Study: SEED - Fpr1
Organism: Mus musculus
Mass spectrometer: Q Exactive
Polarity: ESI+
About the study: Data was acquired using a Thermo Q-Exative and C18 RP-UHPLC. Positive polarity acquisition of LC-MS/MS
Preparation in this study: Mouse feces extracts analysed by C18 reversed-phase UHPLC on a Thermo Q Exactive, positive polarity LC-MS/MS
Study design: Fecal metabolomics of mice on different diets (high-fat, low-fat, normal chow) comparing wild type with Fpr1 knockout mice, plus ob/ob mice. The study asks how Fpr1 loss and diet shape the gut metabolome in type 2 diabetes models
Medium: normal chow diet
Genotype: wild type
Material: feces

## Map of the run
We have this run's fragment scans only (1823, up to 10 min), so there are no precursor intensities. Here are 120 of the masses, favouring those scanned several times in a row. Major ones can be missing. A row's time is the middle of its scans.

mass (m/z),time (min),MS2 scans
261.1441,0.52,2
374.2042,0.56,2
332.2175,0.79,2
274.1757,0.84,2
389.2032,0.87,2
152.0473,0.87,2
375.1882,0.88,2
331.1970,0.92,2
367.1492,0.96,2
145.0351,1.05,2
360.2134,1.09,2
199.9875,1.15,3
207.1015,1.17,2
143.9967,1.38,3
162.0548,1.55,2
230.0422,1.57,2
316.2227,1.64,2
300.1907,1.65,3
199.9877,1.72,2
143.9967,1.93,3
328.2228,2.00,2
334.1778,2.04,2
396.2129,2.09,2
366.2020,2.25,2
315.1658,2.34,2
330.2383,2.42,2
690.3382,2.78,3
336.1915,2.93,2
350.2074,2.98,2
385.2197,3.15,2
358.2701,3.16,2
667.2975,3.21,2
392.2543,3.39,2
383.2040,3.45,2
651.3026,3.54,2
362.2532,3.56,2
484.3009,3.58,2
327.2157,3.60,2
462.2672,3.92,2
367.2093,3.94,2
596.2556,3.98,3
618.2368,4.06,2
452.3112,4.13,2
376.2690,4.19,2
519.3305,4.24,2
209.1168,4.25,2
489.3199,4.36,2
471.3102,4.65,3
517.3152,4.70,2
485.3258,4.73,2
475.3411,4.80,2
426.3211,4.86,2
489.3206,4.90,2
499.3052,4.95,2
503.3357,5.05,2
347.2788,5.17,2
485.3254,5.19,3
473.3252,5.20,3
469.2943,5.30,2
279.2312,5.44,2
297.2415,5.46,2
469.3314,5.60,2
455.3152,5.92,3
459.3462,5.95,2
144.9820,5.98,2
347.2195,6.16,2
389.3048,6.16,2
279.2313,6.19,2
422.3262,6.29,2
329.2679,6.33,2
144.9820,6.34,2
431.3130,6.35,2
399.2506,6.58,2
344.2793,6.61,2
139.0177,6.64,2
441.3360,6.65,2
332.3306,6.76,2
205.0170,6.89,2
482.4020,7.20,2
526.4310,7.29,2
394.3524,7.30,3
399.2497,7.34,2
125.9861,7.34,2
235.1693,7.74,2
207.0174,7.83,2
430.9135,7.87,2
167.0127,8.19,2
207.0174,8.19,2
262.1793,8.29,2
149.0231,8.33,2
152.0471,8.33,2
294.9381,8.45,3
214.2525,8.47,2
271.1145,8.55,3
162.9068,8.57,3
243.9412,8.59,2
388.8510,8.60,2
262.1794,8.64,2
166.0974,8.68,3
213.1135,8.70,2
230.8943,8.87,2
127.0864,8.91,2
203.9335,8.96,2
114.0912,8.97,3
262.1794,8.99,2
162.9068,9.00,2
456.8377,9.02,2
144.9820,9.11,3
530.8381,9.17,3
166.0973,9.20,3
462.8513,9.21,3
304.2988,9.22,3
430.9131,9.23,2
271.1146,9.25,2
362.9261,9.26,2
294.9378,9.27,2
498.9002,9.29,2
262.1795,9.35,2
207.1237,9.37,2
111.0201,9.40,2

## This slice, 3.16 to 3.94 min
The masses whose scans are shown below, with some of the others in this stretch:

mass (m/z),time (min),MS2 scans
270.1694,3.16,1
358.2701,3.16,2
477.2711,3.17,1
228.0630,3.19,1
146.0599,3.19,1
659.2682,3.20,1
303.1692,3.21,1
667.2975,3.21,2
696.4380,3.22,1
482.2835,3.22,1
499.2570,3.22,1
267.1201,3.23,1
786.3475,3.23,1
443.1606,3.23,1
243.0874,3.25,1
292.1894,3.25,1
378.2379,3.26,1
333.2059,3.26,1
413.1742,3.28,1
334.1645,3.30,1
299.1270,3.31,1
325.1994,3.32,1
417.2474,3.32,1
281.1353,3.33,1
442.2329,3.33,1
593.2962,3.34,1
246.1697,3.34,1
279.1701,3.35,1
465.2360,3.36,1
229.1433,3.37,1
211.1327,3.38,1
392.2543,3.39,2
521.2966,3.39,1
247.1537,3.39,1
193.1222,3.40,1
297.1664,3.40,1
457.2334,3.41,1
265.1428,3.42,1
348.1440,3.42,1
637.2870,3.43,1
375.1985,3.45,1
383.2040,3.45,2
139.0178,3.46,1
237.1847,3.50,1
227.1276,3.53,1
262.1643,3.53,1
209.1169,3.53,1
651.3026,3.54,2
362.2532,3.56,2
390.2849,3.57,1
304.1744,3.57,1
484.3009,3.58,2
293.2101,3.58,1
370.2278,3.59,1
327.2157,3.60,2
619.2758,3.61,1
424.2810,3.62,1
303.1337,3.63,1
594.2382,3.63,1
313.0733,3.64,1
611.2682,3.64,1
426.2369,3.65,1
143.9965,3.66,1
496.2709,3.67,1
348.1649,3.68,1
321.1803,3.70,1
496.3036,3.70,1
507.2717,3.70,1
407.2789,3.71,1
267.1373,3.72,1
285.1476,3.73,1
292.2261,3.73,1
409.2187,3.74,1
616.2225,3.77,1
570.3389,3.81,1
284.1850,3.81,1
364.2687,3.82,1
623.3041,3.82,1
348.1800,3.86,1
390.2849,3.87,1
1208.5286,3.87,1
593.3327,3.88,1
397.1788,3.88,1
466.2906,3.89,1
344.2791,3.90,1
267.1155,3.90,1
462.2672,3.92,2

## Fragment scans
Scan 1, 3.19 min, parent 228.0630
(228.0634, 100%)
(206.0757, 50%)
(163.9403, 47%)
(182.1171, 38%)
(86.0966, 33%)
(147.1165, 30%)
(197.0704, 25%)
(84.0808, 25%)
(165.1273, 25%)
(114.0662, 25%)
Reads as inorganic or metal-containing ion. A better scan would help confirm this.

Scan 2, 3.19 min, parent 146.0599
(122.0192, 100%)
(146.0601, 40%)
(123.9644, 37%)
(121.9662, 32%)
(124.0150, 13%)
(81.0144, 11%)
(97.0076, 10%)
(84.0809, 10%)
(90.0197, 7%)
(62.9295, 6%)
Tentative composition C9H8NO+. Much of the strong signal is not assigned to this ion.

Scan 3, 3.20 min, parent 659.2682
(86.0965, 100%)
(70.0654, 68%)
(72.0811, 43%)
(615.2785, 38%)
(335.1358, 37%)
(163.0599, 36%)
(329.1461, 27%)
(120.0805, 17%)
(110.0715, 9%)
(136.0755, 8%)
Ion C33H40N4NaO9+, likely [M+Na]+ of C33H40N4O9; structure open. Another ion of the same compound would help confirm this.
Fragment ions: 615.2785 C32H40N4NaO7+ (CO2 lost); 136.0755 C8H10NO+; 120.0805 C8H10N+; 110.0715 C5H8N3+; 86.0965 C5H12N+; 72.0811 C4H10N+; 70.0654 C4H8N+

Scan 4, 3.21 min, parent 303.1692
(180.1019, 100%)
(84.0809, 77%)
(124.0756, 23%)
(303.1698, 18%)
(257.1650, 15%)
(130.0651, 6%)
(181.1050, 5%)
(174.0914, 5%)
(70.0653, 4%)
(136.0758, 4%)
The ion is C17H23N2O3+. A better scan would help confirm this.
Fragment ions: 303.1698 precursor; 257.1650 C16H21N2O+ (CH2O2 lost); 180.1019 C10H14NO2+; 174.0914 C11H12NO+; 136.0758 C8H10NO+; 130.0651 C9H8N+; 124.0756 C7H10NO+; 84.0809 C5H10N+; 70.0653 C4H8N+

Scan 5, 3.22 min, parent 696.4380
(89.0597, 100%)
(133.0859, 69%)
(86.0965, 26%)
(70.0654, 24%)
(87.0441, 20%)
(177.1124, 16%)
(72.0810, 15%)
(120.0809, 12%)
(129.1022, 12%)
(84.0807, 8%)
Tentative composition C30H66NO16+.
Fragment ions: 177.1124 C8H17O4+; 133.0859 C6H13O3+; 89.0597 C4H9O2+; 87.0441 C4H7O2+

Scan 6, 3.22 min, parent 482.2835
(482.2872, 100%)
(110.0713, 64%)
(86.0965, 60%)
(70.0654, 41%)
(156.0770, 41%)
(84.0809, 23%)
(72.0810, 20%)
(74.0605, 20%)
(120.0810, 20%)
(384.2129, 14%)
By mass alone: 120.0810 C8H10N+, 110.0713 C5H8N3+, 86.0965 C5H12N+, 84.0809 C5H10N+, 74.0605 C3H8NO+, 72.0810 C4H10N+, 70.0654 C4H8N+. Formula candidates: C24H40N3O7+, score 0.14. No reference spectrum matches.

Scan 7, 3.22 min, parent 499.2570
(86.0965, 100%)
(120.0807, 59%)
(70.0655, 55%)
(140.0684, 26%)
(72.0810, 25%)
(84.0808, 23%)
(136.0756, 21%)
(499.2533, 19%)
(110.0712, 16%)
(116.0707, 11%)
Ion C21H40N4NaO6S+, likely [M+Na]+ of C21H40N4O6S; structure open. Another ion of the same compound would help confirm this.
Fragment ions: 499.2533 precursor; 140.0684 C5H11NNaO2+; 136.0756 C8H10NO+; 120.0807 C8H10N+; 116.0707 C5H10NO2+; 110.0712 C5H8N3+; 86.0965 C5H12N+; 84.0808 C5H10N+; 72.0810 C4H10N+; 70.0655 C4H8N+

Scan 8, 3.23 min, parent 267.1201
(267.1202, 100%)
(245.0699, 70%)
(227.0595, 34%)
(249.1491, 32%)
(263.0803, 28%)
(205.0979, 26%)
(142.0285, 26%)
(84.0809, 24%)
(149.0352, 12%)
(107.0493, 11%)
By mass alone: 84.0809 C5H10N+. Formula: undetermined. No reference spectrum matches.

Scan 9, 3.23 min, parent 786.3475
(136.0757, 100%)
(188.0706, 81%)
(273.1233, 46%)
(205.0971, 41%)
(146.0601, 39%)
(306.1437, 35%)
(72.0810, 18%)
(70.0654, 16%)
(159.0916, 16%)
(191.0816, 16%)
By mass alone: 159.0916 C10H11N2+, 136.0757 C8H10NO+, 72.0810 C4H10N+, 70.0654 C4H8N+. Formula: undetermined. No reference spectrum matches.

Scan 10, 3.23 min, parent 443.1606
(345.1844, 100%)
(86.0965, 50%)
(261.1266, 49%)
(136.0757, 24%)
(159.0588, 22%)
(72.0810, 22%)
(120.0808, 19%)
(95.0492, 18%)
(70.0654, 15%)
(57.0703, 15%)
Ion C16H32N2O8PS+, likely [M+H]+ of C16H31N2O8PS; structure open.
Fragment ions: 345.1844 C16H29N2O4S+ (H3PO4 lost); 261.1266 C11H21N2O3S+; 159.0588 C6H11N2OS+; 136.0757 C8H10NO+; 120.0808 C8H10N+; 95.0492 C6H7O+; 86.0965 C5H12N+; 72.0810 C4H10N+; 70.0654 C4H8N+; 57.0703 C4H9+

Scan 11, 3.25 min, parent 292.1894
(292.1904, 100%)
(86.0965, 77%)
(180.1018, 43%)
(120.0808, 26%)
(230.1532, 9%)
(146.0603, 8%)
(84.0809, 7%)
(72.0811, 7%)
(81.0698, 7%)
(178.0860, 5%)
By mass alone: 120.0808 C8H10N+, 86.0965 C5H12N+, 84.0809 C5H10N+, 81.0698 C6H9+, 72.0811 C4H10N+. Formula candidates: C17H26NO3+, score 0.44. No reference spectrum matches.

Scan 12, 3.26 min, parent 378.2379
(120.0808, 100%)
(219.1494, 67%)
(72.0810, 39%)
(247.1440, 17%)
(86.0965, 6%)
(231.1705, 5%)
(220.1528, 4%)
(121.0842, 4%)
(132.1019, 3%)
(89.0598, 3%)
[M+H]+ of C20H31N3O4; a weak lead is Phe-Leu-Val, CC(C)CC(NC(=O)C(N)Cc1ccccc1)C(=O)NC(C(=O)O)C(C)C or something close to it.
Fragment ions: 247.1440 C14H19N2O2+; 231.1705 C11H23N2O3+; 219.1494 C13H19N2O+; 120.0808 C8H10N+; 86.0965 C5H12N+; 72.0810 C4H10N+

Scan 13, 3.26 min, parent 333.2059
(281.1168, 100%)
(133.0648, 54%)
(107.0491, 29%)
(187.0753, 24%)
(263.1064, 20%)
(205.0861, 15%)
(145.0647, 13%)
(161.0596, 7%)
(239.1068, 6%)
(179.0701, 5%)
The ion is C20H29O4+.
Fragment ions: 205.0861 C12H13O3+; 187.0753 C12H11O2+; 179.0701 C10H11O3+; 161.0596 C10H9O2+; 145.0647 C10H9O+; 133.0648 C9H9O+; 107.0491 C7H7O+

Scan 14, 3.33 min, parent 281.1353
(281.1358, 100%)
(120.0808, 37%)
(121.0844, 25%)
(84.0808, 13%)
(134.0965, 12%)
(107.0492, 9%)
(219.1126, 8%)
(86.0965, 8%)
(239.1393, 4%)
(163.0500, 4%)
By mass alone: 120.0808 C8H10N+, 86.0965 C5H12N+, 84.0808 C5H10N+. Formula: undetermined. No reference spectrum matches.

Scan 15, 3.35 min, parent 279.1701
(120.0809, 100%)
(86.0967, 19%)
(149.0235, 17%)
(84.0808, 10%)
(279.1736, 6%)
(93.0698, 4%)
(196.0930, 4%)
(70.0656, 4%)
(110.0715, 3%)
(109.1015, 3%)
[M+H]+ of C15H22N2O3; a weak lead is H-Leu-Phe-OH, CC(C)CC(N)C(=O)NC(Cc1ccccc1)C(=O)O or something close to it.
Fragment ions: 279.1736 precursor; 149.0235 C8H5O3+; 120.0809 C8H10N+; 93.0698 C7H9+; 86.0967 C5H12N+; 84.0808 C5H10N+
Candidates for C15H22N2O3 [M+H]+, with the chance of each: H-Leu-Phe-OH, CC(C)CC(N)C(=O)NC(Cc1ccccc1)C(=O)O, p=15%; Phenylalanylisoleucine, CCC(C)C(NC(=O)C(N)Cc1ccccc1)C(=O)O, p=11%; H-Ile-Phe, CCC(C)C(N)C(=O)NC(Cc1ccccc1)C(=O)O, p=8%; H-Phe-Leu-OH, CC(C)CC(NC(=O)C(N)Cc1ccccc1)C(=O)O, p=3%; something else, p=63%

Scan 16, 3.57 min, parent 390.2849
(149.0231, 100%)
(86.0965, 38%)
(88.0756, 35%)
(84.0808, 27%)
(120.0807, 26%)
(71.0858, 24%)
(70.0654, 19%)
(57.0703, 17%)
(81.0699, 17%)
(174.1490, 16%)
The ion is C20H40NO6+. Another ion of the same compound would help confirm this.
Fragment ions: 174.1490 C9H20NO2+; 149.0231 C8H5O3+; 120.0807 C8H10N+; 88.0756 C4H10NO+; 86.0965 C5H12N+; 84.0808 C5H10N+; 81.0699 C6H9+; 71.0858 C5H11+; 70.0654 C4H8N+; 57.0703 C4H9+

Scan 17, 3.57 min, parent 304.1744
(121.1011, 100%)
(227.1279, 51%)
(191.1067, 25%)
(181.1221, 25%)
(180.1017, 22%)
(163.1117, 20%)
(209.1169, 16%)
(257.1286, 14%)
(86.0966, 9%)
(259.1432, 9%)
Ion C14H26NO6+, likely [M+NH4]+ of C14H22O6; structure open.
Fragment ions: 227.1279 C12H19O4+ (C2H7NO2 lost); 209.1169 C12H17O3+; 191.1067 C12H15O2+; 181.1221 C11H17O2+; 163.1117 C11H15O+; 121.1011 C9H13+

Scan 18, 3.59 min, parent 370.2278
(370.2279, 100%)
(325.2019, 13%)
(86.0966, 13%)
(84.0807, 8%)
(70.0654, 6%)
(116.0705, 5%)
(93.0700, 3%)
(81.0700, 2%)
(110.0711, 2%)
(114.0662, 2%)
By mass alone: 116.0705 C5H10NO2+, 114.0662 C4H8N3O+, 110.0711 C5H8N3+, 93.0700 C7H9+, 86.0966 C5H12N+, 84.0807 C5H10N+, 81.0700 C6H9+, 70.0654 C4H8N+. Formula: undetermined. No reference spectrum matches.

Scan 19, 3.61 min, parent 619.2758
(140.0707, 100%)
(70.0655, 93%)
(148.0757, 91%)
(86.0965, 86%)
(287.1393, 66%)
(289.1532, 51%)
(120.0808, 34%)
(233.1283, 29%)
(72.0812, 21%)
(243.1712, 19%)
Ion C33H39N4O8+, likely [M+H]+ of C33H38N4O8; structure open.
Fragment ions: 287.1393 C16H19N2O3+; 243.1712 C12H23N2O3+; 233.1283 C13H17N2O2+; 148.0757 C9H10NO+; 140.0707 C7H10NO2+; 120.0808 C8H10N+; 86.0965 C5H12N+; 72.0812 C4H10N+; 70.0655 C4H8N+
Candidates for C33H38N4O8 [M+H]+, with the chance of each: C=CC1=C(C)C(Cc2[nH]c(C3c4[nH]c(CC5NC(=O)C(C)=C5CCO)c(C)c4C(=O)C3C(=O)O)c(CCC(=O)O)c2C)NC1=O (in silico), p=19%; something else, p=81%

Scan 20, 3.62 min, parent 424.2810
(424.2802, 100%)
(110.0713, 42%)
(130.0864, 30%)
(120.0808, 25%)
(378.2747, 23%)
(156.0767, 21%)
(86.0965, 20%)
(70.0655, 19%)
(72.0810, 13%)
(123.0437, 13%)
Ion C22H38N3O5+, likely [M+H]+ of C22H37N3O5; structure open. A better scan would help confirm this.
Fragment ions: 424.2802 precursor; 378.2747 C21H36N3O3+ (CH2O2 lost); 156.0767 C6H10N3O2+; 130.0864 C6H12NO2+; 123.0437 C7H7O2+; 120.0808 C8H10N+; 110.0713 C5H8N3+; 86.0965 C5H12N+; 72.0810 C4H10N+; 70.0655 C4H8N+
Candidates for C22H37N3O5 [M+H]+, with the chance of each: O=C(O)CCCCCCCCCCCCCCC(=O)NC(Cc1cnc[nH]1)C(=O)O (in silico), p=11%; something else, p=89%

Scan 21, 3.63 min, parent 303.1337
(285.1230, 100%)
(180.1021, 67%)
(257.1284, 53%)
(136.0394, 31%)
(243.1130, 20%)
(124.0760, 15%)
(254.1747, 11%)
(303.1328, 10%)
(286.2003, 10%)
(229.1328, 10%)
The ion is C16H19N2O4+.
Fragment ions: 303.1328 precursor; 285.1230 C16H17N2O3+ (H2O lost); 257.1284 C15H17N2O2+ (CH2O2 lost); 243.1130 C14H15N2O2+ (C2H4O2 lost); 229.1328 C14H17N2O+ (C2H2O3 lost); 180.1021 C10H14NO2+; 136.0394 C7H6NO2+; 124.0760 C7H10NO+

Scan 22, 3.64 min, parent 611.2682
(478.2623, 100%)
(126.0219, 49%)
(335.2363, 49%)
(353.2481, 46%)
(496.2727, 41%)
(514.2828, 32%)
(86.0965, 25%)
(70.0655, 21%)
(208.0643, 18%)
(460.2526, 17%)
Ion C26H47N2O10S2+, likely [M+NH4]+ of C26H43NO10S2; structure open.
Fragment ions: 514.2828 C26H44NO7S+ (H3NO3S lost); 478.2623 C22H40NO10+; 208.0643 C7H14NO4S+; 126.0219 C2H8NO3S+; 86.0965 C5H12N+; 70.0655 C4H8N+
Candidates for C26H43NO10S2 [M+NH4]+, with the chance of each: Taurocholenate sulfate, CC(C=CC(=O)NCCS(=O)(=O)O)C1CCC2C3C(O)CC4CC(OS(=O)(=O)O)CCC4(C)C3CC(O)C12C, p=10%; CC(CCC(=O)NCCS(=O)(=O)O)C1CCC2C3C(OS(=O)(=O)O)CC4CC(=O)CCC4(C)C3CC(O)C12C (in silico), p=7%; CC(CCC(=O)NCCS(=O)(=O)O)C1CCC2C3C(O)CC4CC(=O)CCC4(C)C3CC(OS(=O)(=O)O)C12C (in silico), p=4%; something else, p=79%

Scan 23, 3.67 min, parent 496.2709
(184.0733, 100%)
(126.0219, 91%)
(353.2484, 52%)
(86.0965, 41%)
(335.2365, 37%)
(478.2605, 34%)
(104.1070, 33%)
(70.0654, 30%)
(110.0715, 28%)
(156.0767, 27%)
C26H41NO6S, [M+H]+: CC(CCC(=O)NCCS(=O)(=O)O)C1CCC2C3C=CC4CC(=O)CCC4(C)C3CC(O)C12C or an isomer (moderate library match).
Fragment ions: 478.2605 C26H40NO5S+ (H2O lost); 353.2484 C24H33O2+; 335.2365 C24H31O+; 126.0219 C2H8NO3S+; 86.0965 C5H12N+; 70.0654 C4H8N+

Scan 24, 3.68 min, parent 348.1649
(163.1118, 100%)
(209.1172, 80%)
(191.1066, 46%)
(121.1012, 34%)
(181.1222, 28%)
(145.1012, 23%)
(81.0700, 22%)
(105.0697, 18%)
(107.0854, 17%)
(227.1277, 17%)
Ion C15H26NO8+, likely [M+NH4]+ of C15H22O8; structure open.
Fragment ions: 227.1277 C12H19O4+; 209.1172 C12H17O3+; 191.1066 C12H15O2+; 181.1222 C11H17O2+; 163.1118 C11H15O+; 145.1012 C11H13+; 121.1012 C9H13+; 107.0854 C8H11+; 105.0697 C8H9+; 81.0700 C6H9+

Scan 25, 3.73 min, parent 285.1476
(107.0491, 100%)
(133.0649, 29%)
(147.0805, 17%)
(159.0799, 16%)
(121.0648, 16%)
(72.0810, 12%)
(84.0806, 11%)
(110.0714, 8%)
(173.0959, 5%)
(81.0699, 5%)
Formula only (level 4): ion C18H21O3+; adduct uncertain.
Fragment ions: 173.0959 C12H13O+; 159.0799 C11H11O+; 147.0805 C10H11O+; 133.0649 C9H9O+; 121.0648 C8H9O+; 107.0491 C7H7O+; 81.0699 C6H9+

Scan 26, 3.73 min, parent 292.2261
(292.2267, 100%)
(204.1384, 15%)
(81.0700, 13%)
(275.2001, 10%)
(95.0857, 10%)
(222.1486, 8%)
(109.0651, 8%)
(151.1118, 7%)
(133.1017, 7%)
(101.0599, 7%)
The ion is C18H30NO2+.
Fragment ions: 292.2267 precursor; 275.2001 C18H27O2+ (NH3 lost); 222.1486 C13H20NO2+ (C5H10 lost); 204.1384 C13H18NO+ (C5H12O lost); 151.1118 C10H15O+; 133.1017 C10H13+; 109.0651 C7H9O+; 101.0599 C5H9O2+; 95.0857 C7H11+; 81.0700 C6H9+

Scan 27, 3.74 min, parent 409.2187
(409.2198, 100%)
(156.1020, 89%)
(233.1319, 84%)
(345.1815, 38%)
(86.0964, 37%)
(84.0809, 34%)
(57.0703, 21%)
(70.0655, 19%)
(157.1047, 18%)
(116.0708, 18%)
By mass alone: 156.1020 C8H14NO2+, 116.0708 C5H10NO2+, 86.0964 C5H12N+, 84.0809 C5H10N+, 70.0655 C4H8N+, 57.0703 C4H9+. Formula: undetermined. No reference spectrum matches.

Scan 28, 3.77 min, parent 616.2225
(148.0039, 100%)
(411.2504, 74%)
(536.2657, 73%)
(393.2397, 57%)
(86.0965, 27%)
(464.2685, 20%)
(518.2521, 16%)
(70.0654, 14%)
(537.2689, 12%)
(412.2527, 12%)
Ion C26H43NNaO10S2+, likely [M+Na]+ of C26H43NO10S2; structure open.
Fragment ions: 536.2657 C26H43NNaO7S+ (SO3 lost); 464.2685 C22H42NO7S+; 411.2504 C24H36NaO4+; 86.0965 C5H12N+; 70.0654 C4H8N+

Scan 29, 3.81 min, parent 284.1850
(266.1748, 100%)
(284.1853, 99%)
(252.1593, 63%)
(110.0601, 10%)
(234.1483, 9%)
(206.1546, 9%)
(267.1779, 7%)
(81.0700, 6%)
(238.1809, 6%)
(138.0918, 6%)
The ion is C15H26NO4+.
Fragment ions: 284.1853 precursor; 266.1748 C15H24NO3+ (H2O lost); 252.1593 C14H22NO3+ (CH4O lost); 238.1809 C14H24NO2+ (CH2O2 lost); 234.1483 C14H20NO2+; 206.1546 C13H20NO+ (C2H6O3 lost); 138.0918 C8H12NO+; 110.0601 C6H8NO+; 81.0700 C6H9+

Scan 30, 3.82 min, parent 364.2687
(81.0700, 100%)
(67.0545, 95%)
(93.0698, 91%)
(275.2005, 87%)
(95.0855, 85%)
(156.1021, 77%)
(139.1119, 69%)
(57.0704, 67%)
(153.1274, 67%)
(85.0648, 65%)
The ion is C18H38NO6+.
Fragment ions: 275.2005 C18H27O2+; 156.1021 C8H14NO2+; 153.1274 C10H17O+; 139.1119 C9H15O+; 95.0855 C7H11+; 93.0698 C7H9+; 85.0648 C5H9O+; 81.0700 C6H9+; 67.0545 C5H7+; 57.0704 C4H9+

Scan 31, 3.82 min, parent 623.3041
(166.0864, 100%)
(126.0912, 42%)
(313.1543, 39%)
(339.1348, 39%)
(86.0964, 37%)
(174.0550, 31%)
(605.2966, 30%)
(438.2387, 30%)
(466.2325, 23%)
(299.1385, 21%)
Ion C33H43N4O8+, likely [M+H]+ of C33H42N4O8; structure open.
Fragment ions: 605.2966 C33H41N4O7+ (H2O lost); 466.2325 C26H32N3O5+; 438.2387 C25H32N3O4+; 339.1348 C19H19N2O4+; 313.1543 C18H21N2O3+; 299.1385 C17H19N2O3+; 174.0550 C10H8NO2+; 166.0864 C9H12NO2+; 126.0912 C7H12NO+; 86.0964 C5H12N+

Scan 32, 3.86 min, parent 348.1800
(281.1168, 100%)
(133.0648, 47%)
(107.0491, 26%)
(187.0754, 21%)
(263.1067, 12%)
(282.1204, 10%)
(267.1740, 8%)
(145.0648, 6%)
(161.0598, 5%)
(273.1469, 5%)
Ion C19H26NO5+, likely [M+NH4]+ of C19H22O5; structure open.
Fragment ions: 281.1168 C18H17O3+; 263.1067 C18H15O2+; 187.0754 C12H11O2+; 161.0598 C10H9O2+; 145.0648 C10H9O+; 133.0648 C9H9O+; 107.0491 C7H7O+

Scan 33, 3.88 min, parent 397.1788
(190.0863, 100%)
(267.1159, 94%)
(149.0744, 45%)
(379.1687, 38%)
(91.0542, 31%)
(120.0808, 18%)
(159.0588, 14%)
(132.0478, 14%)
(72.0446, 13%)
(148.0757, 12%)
Ion C19H29N2O5S+, likely [M+H]+ of C19H28N2O5S; structure open.
Fragment ions: 379.1687 C19H27N2O4S+ (H2O lost); 267.1159 C13H19N2O2S+; 190.0863 C11H12NO2+; 159.0588 C6H11N2OS+; 149.0744 C5H13N2OS+; 148.0757 C9H10NO+; 132.0478 C5H10NOS+; 120.0808 C8H10N+; 91.0542 C7H7+; 72.0446 C3H6NO+
Candidates for C19H28N2O5S [M+H]+, with the chance of each: CC(C)(CO)C(O)C(=O)NCCC(=O)NCCSC(=O)Cc1ccccc1 (in silico), p=24%; something else, p=76%

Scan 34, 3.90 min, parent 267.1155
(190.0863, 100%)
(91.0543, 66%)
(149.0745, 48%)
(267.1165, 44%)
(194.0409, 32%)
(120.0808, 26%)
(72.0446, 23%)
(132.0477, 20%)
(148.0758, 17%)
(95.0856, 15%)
[M+H]+ of C13H18N2O2S, probably 3-[(2-phenylacetyl)amino]-N-(2-sulfanylethyl)propanamide, O=C(CCNC(=O)Cc1ccccc1)NCCS.
Fragment ions: 267.1165 precursor; 190.0863 C11H12NO2+ (C2H7NS lost); 149.0745 C5H13N2OS+; 148.0758 C9H10NO+; 132.0477 C5H10NOS+; 120.0808 C8H10N+; 95.0856 C7H11+; 91.0543 C7H7+ benzyl/tropylium; 72.0446 C3H6NO+
Candidates for C13H18N2O2S [M+H]+, with the chance of each: 3-[(2-phenylacetyl)amino]-N-(2-sulfanylethyl)propanamide, O=C(CCNC(=O)Cc1ccccc1)NCCS, p=74%; something else, p=26%

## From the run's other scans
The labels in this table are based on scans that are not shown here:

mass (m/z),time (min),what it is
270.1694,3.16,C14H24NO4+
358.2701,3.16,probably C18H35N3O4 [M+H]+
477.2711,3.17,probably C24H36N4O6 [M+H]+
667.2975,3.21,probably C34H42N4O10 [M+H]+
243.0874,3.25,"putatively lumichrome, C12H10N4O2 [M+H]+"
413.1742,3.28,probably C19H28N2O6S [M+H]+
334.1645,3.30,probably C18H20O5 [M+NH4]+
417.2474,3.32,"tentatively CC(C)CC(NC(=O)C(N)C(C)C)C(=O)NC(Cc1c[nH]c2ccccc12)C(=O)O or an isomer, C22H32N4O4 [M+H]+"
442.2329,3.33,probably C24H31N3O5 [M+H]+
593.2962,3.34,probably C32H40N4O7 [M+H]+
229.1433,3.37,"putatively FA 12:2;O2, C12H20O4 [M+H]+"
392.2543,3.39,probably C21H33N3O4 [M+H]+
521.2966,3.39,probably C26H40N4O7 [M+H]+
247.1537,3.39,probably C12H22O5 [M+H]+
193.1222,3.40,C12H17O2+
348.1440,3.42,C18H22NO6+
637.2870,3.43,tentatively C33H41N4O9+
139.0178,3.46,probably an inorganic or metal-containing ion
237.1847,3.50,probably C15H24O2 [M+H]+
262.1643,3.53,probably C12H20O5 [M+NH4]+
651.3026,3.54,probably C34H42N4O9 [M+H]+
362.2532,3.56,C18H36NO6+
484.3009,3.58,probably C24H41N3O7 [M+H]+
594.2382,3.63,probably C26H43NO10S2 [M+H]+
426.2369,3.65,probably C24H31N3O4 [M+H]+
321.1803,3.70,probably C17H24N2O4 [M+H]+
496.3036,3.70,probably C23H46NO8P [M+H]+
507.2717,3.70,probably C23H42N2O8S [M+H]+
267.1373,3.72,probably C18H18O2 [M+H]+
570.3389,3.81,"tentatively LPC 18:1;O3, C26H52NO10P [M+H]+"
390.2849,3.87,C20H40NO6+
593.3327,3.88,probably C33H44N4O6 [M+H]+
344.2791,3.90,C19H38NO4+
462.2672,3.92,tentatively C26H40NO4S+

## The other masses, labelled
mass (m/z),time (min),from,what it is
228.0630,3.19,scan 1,probably an inorganic or metal-containing ion
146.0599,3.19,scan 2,tentatively C9H8NO+ (the spectrum may be mixed)
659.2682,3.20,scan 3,probably C33H40N4O9 [M+Na]+
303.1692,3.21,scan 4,probably C17H23N2O3+
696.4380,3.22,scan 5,tentatively C30H66NO16+
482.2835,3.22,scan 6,not assigned
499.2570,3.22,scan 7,probably C21H40N4O6S [M+Na]+
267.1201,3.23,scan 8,not assigned
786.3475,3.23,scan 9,not assigned
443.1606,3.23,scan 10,probably C16H31N2O8PS [M+H]+
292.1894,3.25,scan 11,not assigned
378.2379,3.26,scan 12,"tentatively Phe-Leu-Val or an isomer, C20H31N3O4 [M+H]+"
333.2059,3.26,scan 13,C20H29O4+
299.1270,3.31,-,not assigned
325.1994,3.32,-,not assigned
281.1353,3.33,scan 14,not assigned
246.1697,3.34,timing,probably [M+NH4]+ of the molecule that gives 229.1433 (putatively FA 12:2;O2)
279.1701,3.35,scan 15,"tentatively H-Leu-Phe-OH or an isomer, C15H22N2O3 [M+H]+"
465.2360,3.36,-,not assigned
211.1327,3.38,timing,probably [M+H-H2O]+ of the molecule that gives 229.1433 (putatively FA 12:2;O2)
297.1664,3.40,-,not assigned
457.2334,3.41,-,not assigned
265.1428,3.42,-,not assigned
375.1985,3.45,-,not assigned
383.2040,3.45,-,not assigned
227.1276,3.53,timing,probably [M+H-H2O]+ of the molecule that gives 262.1643 (C12H20O5)
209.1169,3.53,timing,probably [M+H-2H2O]+ of the molecule that gives 262.1643 (C12H20O5)
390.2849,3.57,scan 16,probably C20H40NO6+
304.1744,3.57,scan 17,probably C14H22O6 [M+NH4]+
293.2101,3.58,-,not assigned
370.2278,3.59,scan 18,not assigned
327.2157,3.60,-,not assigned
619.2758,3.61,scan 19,probably C33H38N4O8 [M+H]+
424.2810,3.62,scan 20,probably C22H37N3O5 [M+H]+
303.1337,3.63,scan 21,C16H19N2O4+
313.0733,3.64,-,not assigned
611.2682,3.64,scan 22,probably C26H43NO10S2 [M+NH4]+
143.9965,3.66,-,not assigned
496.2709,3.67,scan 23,"tentatively CC(CCC(=O)NCCS(=O)(=O)O)C1CCC2C3C=CC4CC(=O)CCC4(C)C3CC(O)C12C or an isomer, C26H41NO6S [M+H]+"
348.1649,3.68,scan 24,probably C15H22O8 [M+NH4]+
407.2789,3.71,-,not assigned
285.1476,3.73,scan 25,C18H21O3+
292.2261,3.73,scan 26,C18H30NO2+
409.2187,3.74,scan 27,not assigned
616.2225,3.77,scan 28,probably C26H43NO10S2 [M+Na]+
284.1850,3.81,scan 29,C15H26NO4+
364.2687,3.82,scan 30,C18H38NO6+
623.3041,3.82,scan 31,probably C33H42N4O8 [M+H]+
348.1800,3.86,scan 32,probably C19H22O5 [M+NH4]+
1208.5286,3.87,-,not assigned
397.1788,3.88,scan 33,probably C19H28N2O5S [M+H]+
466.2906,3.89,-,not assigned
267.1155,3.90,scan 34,"likely 3-[(2-phenylacetyl)amino]-N-(2-sulfanylethyl)propanamide, C13H18N2O2S [M+H]+"

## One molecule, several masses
- At 3.37 min, 3 masses probably come from one molecule, putatively FA 12:2;O2 (C12H20O4): 229.1433 [M+H]+, 246.1697 [M+NH4]+ and 211.1327 [M+H-H2O]+.
- At 3.53 min, 3 masses probably come from one molecule, C12H20O5: 262.1643 [M+NH4]+, 227.1276 [M+H-H2O]+ and 209.1169 [M+H-2H2O]+.